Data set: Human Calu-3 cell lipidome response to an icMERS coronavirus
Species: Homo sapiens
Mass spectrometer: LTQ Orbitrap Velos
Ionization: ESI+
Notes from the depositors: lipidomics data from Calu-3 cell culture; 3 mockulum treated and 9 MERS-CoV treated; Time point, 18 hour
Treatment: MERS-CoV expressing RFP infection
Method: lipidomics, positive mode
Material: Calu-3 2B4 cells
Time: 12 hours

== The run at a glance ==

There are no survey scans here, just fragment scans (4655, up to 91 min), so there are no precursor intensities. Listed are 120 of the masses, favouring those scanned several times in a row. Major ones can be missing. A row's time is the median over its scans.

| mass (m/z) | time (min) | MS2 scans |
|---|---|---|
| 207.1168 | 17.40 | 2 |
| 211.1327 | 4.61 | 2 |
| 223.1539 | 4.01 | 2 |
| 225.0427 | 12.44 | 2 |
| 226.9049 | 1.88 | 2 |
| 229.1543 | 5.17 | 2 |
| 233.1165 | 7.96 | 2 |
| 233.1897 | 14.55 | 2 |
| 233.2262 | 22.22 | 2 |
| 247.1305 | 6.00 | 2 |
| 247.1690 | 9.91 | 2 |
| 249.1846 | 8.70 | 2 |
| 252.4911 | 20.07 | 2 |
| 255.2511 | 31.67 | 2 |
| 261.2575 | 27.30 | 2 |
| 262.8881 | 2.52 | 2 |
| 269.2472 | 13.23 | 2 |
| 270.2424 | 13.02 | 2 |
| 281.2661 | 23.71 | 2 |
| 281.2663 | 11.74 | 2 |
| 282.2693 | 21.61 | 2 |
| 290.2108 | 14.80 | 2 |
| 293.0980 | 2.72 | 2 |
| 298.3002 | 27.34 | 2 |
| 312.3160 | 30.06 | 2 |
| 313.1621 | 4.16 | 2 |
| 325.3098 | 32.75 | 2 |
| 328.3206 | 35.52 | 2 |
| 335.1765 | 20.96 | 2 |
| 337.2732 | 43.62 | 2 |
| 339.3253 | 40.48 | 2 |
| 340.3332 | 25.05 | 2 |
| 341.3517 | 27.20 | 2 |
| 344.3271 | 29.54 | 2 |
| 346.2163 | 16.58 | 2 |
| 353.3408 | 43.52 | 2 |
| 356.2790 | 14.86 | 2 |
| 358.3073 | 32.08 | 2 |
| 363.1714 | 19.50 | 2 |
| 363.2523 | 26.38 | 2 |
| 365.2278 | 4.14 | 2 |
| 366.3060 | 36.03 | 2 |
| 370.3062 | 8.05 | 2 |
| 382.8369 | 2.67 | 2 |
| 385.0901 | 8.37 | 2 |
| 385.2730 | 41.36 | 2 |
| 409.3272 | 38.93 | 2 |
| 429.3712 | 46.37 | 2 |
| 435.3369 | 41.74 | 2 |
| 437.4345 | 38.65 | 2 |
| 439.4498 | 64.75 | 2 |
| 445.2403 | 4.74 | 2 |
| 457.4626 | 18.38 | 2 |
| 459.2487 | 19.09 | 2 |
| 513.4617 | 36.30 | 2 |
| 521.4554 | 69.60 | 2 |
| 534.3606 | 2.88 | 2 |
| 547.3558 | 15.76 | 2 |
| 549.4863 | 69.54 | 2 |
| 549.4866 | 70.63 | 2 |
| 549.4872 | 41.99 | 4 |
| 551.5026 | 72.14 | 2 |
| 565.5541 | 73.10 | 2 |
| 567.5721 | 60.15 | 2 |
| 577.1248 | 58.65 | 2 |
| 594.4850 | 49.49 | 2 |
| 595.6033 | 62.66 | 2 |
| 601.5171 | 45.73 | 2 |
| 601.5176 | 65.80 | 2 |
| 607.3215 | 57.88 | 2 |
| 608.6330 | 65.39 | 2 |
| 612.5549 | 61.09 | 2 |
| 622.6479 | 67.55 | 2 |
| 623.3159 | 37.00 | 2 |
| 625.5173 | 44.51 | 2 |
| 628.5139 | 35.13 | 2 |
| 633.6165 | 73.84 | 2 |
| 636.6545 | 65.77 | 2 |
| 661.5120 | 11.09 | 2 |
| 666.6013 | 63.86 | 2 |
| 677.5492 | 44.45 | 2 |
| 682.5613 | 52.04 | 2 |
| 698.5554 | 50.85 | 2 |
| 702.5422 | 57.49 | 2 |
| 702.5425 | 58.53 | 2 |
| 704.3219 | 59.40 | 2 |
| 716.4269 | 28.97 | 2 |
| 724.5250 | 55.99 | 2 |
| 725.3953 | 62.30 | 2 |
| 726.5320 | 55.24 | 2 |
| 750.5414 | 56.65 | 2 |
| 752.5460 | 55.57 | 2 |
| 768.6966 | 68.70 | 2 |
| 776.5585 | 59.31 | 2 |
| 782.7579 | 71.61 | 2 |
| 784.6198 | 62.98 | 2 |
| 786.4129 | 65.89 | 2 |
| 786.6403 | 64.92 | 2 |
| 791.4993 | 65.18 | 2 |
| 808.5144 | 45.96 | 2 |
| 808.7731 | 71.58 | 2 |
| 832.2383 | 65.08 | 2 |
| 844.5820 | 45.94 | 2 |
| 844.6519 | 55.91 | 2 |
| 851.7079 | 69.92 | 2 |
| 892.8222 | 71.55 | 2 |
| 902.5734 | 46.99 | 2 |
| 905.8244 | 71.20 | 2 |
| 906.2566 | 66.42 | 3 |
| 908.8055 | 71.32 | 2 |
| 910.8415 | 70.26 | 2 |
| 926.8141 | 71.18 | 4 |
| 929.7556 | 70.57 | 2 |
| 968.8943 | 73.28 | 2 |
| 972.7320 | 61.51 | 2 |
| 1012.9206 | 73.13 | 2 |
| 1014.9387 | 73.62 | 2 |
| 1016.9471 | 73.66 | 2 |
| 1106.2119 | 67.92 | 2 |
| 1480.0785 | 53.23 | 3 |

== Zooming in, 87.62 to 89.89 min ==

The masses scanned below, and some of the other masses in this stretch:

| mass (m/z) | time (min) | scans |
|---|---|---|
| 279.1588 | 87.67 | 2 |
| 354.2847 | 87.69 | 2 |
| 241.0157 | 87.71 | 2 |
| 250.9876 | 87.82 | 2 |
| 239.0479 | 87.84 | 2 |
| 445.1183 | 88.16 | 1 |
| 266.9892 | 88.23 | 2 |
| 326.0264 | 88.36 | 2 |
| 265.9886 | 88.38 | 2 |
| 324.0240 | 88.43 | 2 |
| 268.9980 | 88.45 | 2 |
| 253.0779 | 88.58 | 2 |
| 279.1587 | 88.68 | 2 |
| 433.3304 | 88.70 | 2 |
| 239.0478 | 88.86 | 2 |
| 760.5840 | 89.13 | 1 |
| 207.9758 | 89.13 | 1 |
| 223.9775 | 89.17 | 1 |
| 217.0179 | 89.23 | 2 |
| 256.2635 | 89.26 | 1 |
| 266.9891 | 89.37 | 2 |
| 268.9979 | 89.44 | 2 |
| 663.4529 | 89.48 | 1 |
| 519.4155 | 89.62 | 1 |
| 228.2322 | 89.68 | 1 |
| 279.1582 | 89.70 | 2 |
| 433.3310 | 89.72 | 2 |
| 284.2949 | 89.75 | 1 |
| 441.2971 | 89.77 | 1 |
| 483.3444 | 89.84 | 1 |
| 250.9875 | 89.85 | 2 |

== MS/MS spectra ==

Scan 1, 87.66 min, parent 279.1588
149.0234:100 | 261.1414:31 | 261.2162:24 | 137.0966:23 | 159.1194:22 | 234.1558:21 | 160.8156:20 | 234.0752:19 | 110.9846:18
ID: Likely formula C16H22O4 ([M+H]+, ion C16H23O4+).

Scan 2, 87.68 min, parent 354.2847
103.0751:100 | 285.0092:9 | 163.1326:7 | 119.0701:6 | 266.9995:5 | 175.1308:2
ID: Ion formula probably C17H40NO6+. Likely class: Organooxygen compounds.
Ranked candidates for C17H36O6 [M+NH4]+:
0.47 CCCCOCCOCCOCOCCOCCOCCCC
0.53 not listed
Peak formulas, by exact mass:
103.0751 C5H11O2+
119.0701 C5H11O3+
163.1326 C8H19O3+

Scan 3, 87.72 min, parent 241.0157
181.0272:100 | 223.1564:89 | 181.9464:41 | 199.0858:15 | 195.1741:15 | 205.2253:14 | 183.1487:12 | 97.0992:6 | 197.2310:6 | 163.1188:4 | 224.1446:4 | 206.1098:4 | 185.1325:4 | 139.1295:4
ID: Reads as inorganic or metal-containing ion. A better scan would help confirm this.

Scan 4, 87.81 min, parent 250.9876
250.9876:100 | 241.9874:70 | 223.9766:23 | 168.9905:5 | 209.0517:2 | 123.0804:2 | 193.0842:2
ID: Reads as inorganic or metal-containing ion.

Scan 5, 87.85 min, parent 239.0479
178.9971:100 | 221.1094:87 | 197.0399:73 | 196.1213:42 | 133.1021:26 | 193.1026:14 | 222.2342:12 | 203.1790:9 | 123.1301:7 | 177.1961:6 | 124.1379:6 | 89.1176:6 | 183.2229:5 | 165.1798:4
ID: Reads as inorganic or metal-containing ion. A better scan would help confirm this.

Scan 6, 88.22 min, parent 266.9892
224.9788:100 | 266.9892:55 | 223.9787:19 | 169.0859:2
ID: Reads as inorganic or metal-containing ion.

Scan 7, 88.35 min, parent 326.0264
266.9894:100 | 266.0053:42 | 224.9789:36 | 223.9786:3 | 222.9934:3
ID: Candidate ion formulas, none certain: C12H12N3O4S2+, score 0.19. Neutral losses: C2H4O2 to 266.0053.

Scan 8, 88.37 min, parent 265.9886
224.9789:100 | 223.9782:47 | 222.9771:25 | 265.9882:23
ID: Reads as inorganic or metal-containing ion.

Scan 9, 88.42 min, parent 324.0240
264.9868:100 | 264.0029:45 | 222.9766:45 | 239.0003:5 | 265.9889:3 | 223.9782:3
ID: Candidate ion formulas, none certain: C11H12NNaO7P+, score 0.46. Neutral losses: C2H4O2 to 264.0029.

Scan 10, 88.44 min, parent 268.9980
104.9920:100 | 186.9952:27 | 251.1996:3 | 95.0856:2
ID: Probably not a sample metabolite as such: salt cluster ion, C6H9O6Na4+.

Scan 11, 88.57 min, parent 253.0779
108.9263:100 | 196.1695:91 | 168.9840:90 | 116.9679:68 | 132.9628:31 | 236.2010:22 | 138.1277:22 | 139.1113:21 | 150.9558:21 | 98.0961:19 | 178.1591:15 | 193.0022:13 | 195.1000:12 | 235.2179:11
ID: Fragments with one fitting formula: 98.0961 C6H12N+.

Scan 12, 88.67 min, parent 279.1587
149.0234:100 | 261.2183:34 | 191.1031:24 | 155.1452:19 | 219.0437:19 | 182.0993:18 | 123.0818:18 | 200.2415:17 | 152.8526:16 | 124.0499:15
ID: Likely formula C16H22O4 ([M+H]+, ion C16H23O4+).

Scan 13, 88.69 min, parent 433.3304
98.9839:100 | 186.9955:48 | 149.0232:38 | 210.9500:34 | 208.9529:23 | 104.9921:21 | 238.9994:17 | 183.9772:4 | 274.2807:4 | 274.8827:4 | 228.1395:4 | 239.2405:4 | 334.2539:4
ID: Ion formula probably C27H45O4+. A better scan would help confirm this. Some main peaks are unassigned, so the spectrum may be mixed.

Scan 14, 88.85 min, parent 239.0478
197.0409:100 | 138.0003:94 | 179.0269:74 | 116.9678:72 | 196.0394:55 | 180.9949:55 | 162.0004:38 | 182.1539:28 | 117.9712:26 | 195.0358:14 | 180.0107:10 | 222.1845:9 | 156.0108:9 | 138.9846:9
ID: Neutral losses: C2H4O2 to 179.0269.

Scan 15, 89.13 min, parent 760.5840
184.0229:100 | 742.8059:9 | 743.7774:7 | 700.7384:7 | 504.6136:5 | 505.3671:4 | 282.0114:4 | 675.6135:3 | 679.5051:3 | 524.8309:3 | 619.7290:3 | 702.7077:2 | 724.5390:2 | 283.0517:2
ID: The ion is C42H83NO8P+. A better scan would help confirm this.

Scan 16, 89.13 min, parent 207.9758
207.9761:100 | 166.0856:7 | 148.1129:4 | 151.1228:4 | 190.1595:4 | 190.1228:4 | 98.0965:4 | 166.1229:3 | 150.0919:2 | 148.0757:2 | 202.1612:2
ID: Unassigned.

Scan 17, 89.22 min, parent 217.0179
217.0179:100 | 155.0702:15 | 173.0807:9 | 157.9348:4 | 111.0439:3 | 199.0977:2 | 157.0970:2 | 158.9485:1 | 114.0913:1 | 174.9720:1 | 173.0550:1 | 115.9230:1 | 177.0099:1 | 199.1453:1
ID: Fragments with one fitting formula: 111.0439 C6H7O2+.

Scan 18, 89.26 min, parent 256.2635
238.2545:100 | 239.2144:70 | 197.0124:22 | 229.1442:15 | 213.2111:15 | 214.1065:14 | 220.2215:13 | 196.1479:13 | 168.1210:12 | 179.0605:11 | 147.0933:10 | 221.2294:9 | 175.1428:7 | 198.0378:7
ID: Ion formula probably C16H34NO+. A better scan would help confirm this. Some main peaks are unassigned, so the spectrum may be mixed.

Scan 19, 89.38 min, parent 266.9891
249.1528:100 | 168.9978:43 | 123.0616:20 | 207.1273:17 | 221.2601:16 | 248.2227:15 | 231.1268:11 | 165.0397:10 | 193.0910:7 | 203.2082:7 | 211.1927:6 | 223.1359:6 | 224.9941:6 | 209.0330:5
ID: Reads as inorganic or metal-containing ion. A better scan would help confirm this.

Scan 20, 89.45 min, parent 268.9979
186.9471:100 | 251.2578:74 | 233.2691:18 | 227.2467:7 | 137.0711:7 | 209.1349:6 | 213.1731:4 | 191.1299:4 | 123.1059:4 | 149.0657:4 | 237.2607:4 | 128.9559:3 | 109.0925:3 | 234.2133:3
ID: Probably not a sample metabolite as such: salt cluster ion, C6H9O6Na4+. A better scan would help confirm this.

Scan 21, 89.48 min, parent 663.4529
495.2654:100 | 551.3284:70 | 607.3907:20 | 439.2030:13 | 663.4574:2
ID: Tentatively Tris(2,4-di-tert-butylphenyl)phosphate, CC(C)(C)c1ccc(OP(=O)(Oc2ccc(C(C)(C)C)cc2C(C)(C)C)Oc2ccc(C(C)(C)C)cc2C(C)(C)C)c(C(C)(C)C)c1 (C42H63O4P, [M+H]+). Likely class: Organic phosphoric acids and derivatives.
Ranked candidates for C42H63O4P [M+H]+:
0.54 Tris(2,4-di-tert-butylphenyl)phosphate, CC(C)(C)c1ccc(OP(=O)(Oc2ccc(C(C)(C)C)cc2C(C)(C)C)Oc2ccc(C(C)(C)C)cc2C(C)(C)C)c(C(C)(C)C)c1
0.04 tris(3,5-ditert-butylphenyl) phosphate, CC(C)(C)c1cc(OP(=O)(Oc2cc(C(C)(C)C)cc(C(C)(C)C)c2)Oc2cc(C(C)(C)C)cc(C(C)(C)C)c2)cc(C(C)(C)C)c1
0.42 not listed
Peak formulas, by exact mass:
439.2030 C26H32O4P+
495.2654 C30H40O4P+
551.3284 C34H48O4P+
607.3907 C38H56O4P+
663.4574 C42H64O4P+ precursor

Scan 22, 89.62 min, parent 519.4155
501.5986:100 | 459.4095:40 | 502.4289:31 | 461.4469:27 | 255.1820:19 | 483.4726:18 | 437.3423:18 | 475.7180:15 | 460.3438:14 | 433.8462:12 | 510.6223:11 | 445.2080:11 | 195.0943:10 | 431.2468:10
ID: Ion formula probably C31H55N2O4+. A better scan would help confirm this. Some main peaks are unassigned, so the spectrum may be mixed.

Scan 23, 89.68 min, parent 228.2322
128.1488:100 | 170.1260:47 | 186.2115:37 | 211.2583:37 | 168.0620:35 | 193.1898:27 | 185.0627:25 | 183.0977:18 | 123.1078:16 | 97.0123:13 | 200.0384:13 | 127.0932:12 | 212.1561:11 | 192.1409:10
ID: Ion formula probably C14H30NO+. A better scan would help confirm this. Some main peaks are unassigned, so the spectrum may be mixed.

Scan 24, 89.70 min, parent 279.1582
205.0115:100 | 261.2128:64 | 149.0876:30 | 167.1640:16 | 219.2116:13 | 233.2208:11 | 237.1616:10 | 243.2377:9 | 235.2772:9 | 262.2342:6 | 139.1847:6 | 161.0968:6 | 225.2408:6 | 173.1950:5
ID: The ion is C16H23O4+. A better scan would help confirm this. Some main peaks are unassigned, so the spectrum may be mixed.

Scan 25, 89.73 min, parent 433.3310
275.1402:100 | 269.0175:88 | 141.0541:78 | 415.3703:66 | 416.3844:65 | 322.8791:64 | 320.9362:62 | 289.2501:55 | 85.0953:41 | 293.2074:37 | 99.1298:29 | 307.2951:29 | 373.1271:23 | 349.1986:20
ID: Ion formula probably C27H45O4+. A better scan would help confirm this. Some main peaks are unassigned, so the spectrum may be mixed.

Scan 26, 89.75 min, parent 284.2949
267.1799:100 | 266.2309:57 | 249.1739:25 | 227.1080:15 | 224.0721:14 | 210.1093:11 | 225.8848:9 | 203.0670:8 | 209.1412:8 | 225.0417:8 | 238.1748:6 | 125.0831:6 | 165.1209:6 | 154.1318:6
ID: Ion formula probably C18H38NO+. Some main peaks are unassigned, so the spectrum may be mixed.

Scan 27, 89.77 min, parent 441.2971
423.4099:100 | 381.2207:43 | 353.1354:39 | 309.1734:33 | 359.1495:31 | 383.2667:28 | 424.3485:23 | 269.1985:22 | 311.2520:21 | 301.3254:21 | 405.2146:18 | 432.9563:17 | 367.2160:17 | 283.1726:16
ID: Ion formula probably C26H42NaO4+. This ion alone may not settle the call. Some main peaks are unassigned, so the spectrum may be mixed.

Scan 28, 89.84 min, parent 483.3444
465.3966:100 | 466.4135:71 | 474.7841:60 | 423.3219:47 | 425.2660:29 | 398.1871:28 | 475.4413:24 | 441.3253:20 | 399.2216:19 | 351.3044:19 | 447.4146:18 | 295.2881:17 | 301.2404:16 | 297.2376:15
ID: Ion formula probably C29H48NaO4+. A better scan would help confirm this.

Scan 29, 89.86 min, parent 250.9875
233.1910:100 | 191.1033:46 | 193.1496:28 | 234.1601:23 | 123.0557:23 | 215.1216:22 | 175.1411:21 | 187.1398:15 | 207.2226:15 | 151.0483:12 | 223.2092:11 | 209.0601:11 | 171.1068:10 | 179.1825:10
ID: Reads as inorganic or metal-containing ion. A better scan would help confirm this.

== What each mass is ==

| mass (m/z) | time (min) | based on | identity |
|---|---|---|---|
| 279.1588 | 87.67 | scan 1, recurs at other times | probably C16H22O4 [M+H]+ (perhaps background, or a peak's tail) |
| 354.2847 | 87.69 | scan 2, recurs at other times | tentatively C17H40NO6+ (perhaps background, or a peak's tail) |
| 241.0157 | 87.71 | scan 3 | probably an inorganic or metal-containing ion |
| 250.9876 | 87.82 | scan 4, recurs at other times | probably an inorganic or metal-containing ion (perhaps background, or a peak's tail) |
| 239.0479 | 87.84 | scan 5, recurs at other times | probably an inorganic or metal-containing ion (perhaps background, or a peak's tail) |
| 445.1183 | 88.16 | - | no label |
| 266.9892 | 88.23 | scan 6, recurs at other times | probably an inorganic or metal-containing ion (perhaps background, or a peak's tail) |
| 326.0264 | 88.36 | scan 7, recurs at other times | no label (perhaps background, or a peak's tail) |
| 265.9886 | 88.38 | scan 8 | probably an inorganic or metal-containing ion |
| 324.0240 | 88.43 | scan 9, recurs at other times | no label (perhaps background, or a peak's tail) |
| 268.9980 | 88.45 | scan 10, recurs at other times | probably a salt cluster ion (perhaps background, or a peak's tail) |
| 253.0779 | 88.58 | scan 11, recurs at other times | no label (perhaps background, or a peak's tail) |
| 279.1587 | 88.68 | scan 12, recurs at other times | probably C16H22O4 [M+H]+ (perhaps background, or a peak's tail) |
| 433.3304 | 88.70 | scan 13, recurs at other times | tentatively C27H45O4+ (the spectrum may be mixed) (perhaps background, or a peak's tail) |
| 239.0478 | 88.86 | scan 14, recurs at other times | no label (perhaps background, or a peak's tail) |
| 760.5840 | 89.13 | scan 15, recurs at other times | probably C42H83NO8P+ (perhaps background, or a peak's tail) |
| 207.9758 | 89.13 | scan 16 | no label |
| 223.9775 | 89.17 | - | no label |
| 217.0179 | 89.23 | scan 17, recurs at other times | no label (perhaps background, or a peak's tail) |
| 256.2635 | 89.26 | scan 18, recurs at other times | tentatively C16H34NO+ (the spectrum may be mixed) (perhaps background, or a peak's tail) |
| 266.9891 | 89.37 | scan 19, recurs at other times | probably an inorganic or metal-containing ion (perhaps background, or a peak's tail) |
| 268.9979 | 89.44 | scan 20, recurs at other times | probably a salt cluster ion (perhaps background, or a peak's tail) |
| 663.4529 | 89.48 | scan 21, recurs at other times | tentatively Tris(2,4-di-tert-butylphenyl)phosphate, C42H63O4P [M+H]+, usually a lab contaminant (perhaps background, or a peak's tail) |
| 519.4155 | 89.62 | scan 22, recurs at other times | tentatively C31H55N2O4+ (the spectrum may be mixed) (perhaps background, or a peak's tail) |
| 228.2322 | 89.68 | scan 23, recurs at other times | tentatively C14H30NO+ (the spectrum may be mixed) (perhaps background, or a peak's tail) |
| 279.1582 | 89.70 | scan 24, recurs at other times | probably C16H23O4+ (the spectrum may be mixed) (perhaps background, or a peak's tail) |
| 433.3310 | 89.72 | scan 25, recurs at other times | tentatively C27H45O4+ (the spectrum may be mixed) (perhaps background, or a peak's tail) |
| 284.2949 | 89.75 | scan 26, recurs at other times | tentatively C18H38NO+ (the spectrum may be mixed) (perhaps background, or a peak's tail) |
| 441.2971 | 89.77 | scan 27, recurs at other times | tentatively C26H42NaO4+ (the spectrum may be mixed) (perhaps background, or a peak's tail) |
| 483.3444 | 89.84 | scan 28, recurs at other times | tentatively C29H48NaO4+ (perhaps background, or a peak's tail) |
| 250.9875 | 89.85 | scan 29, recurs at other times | probably an inorganic or metal-containing ion (perhaps background, or a peak's tail) |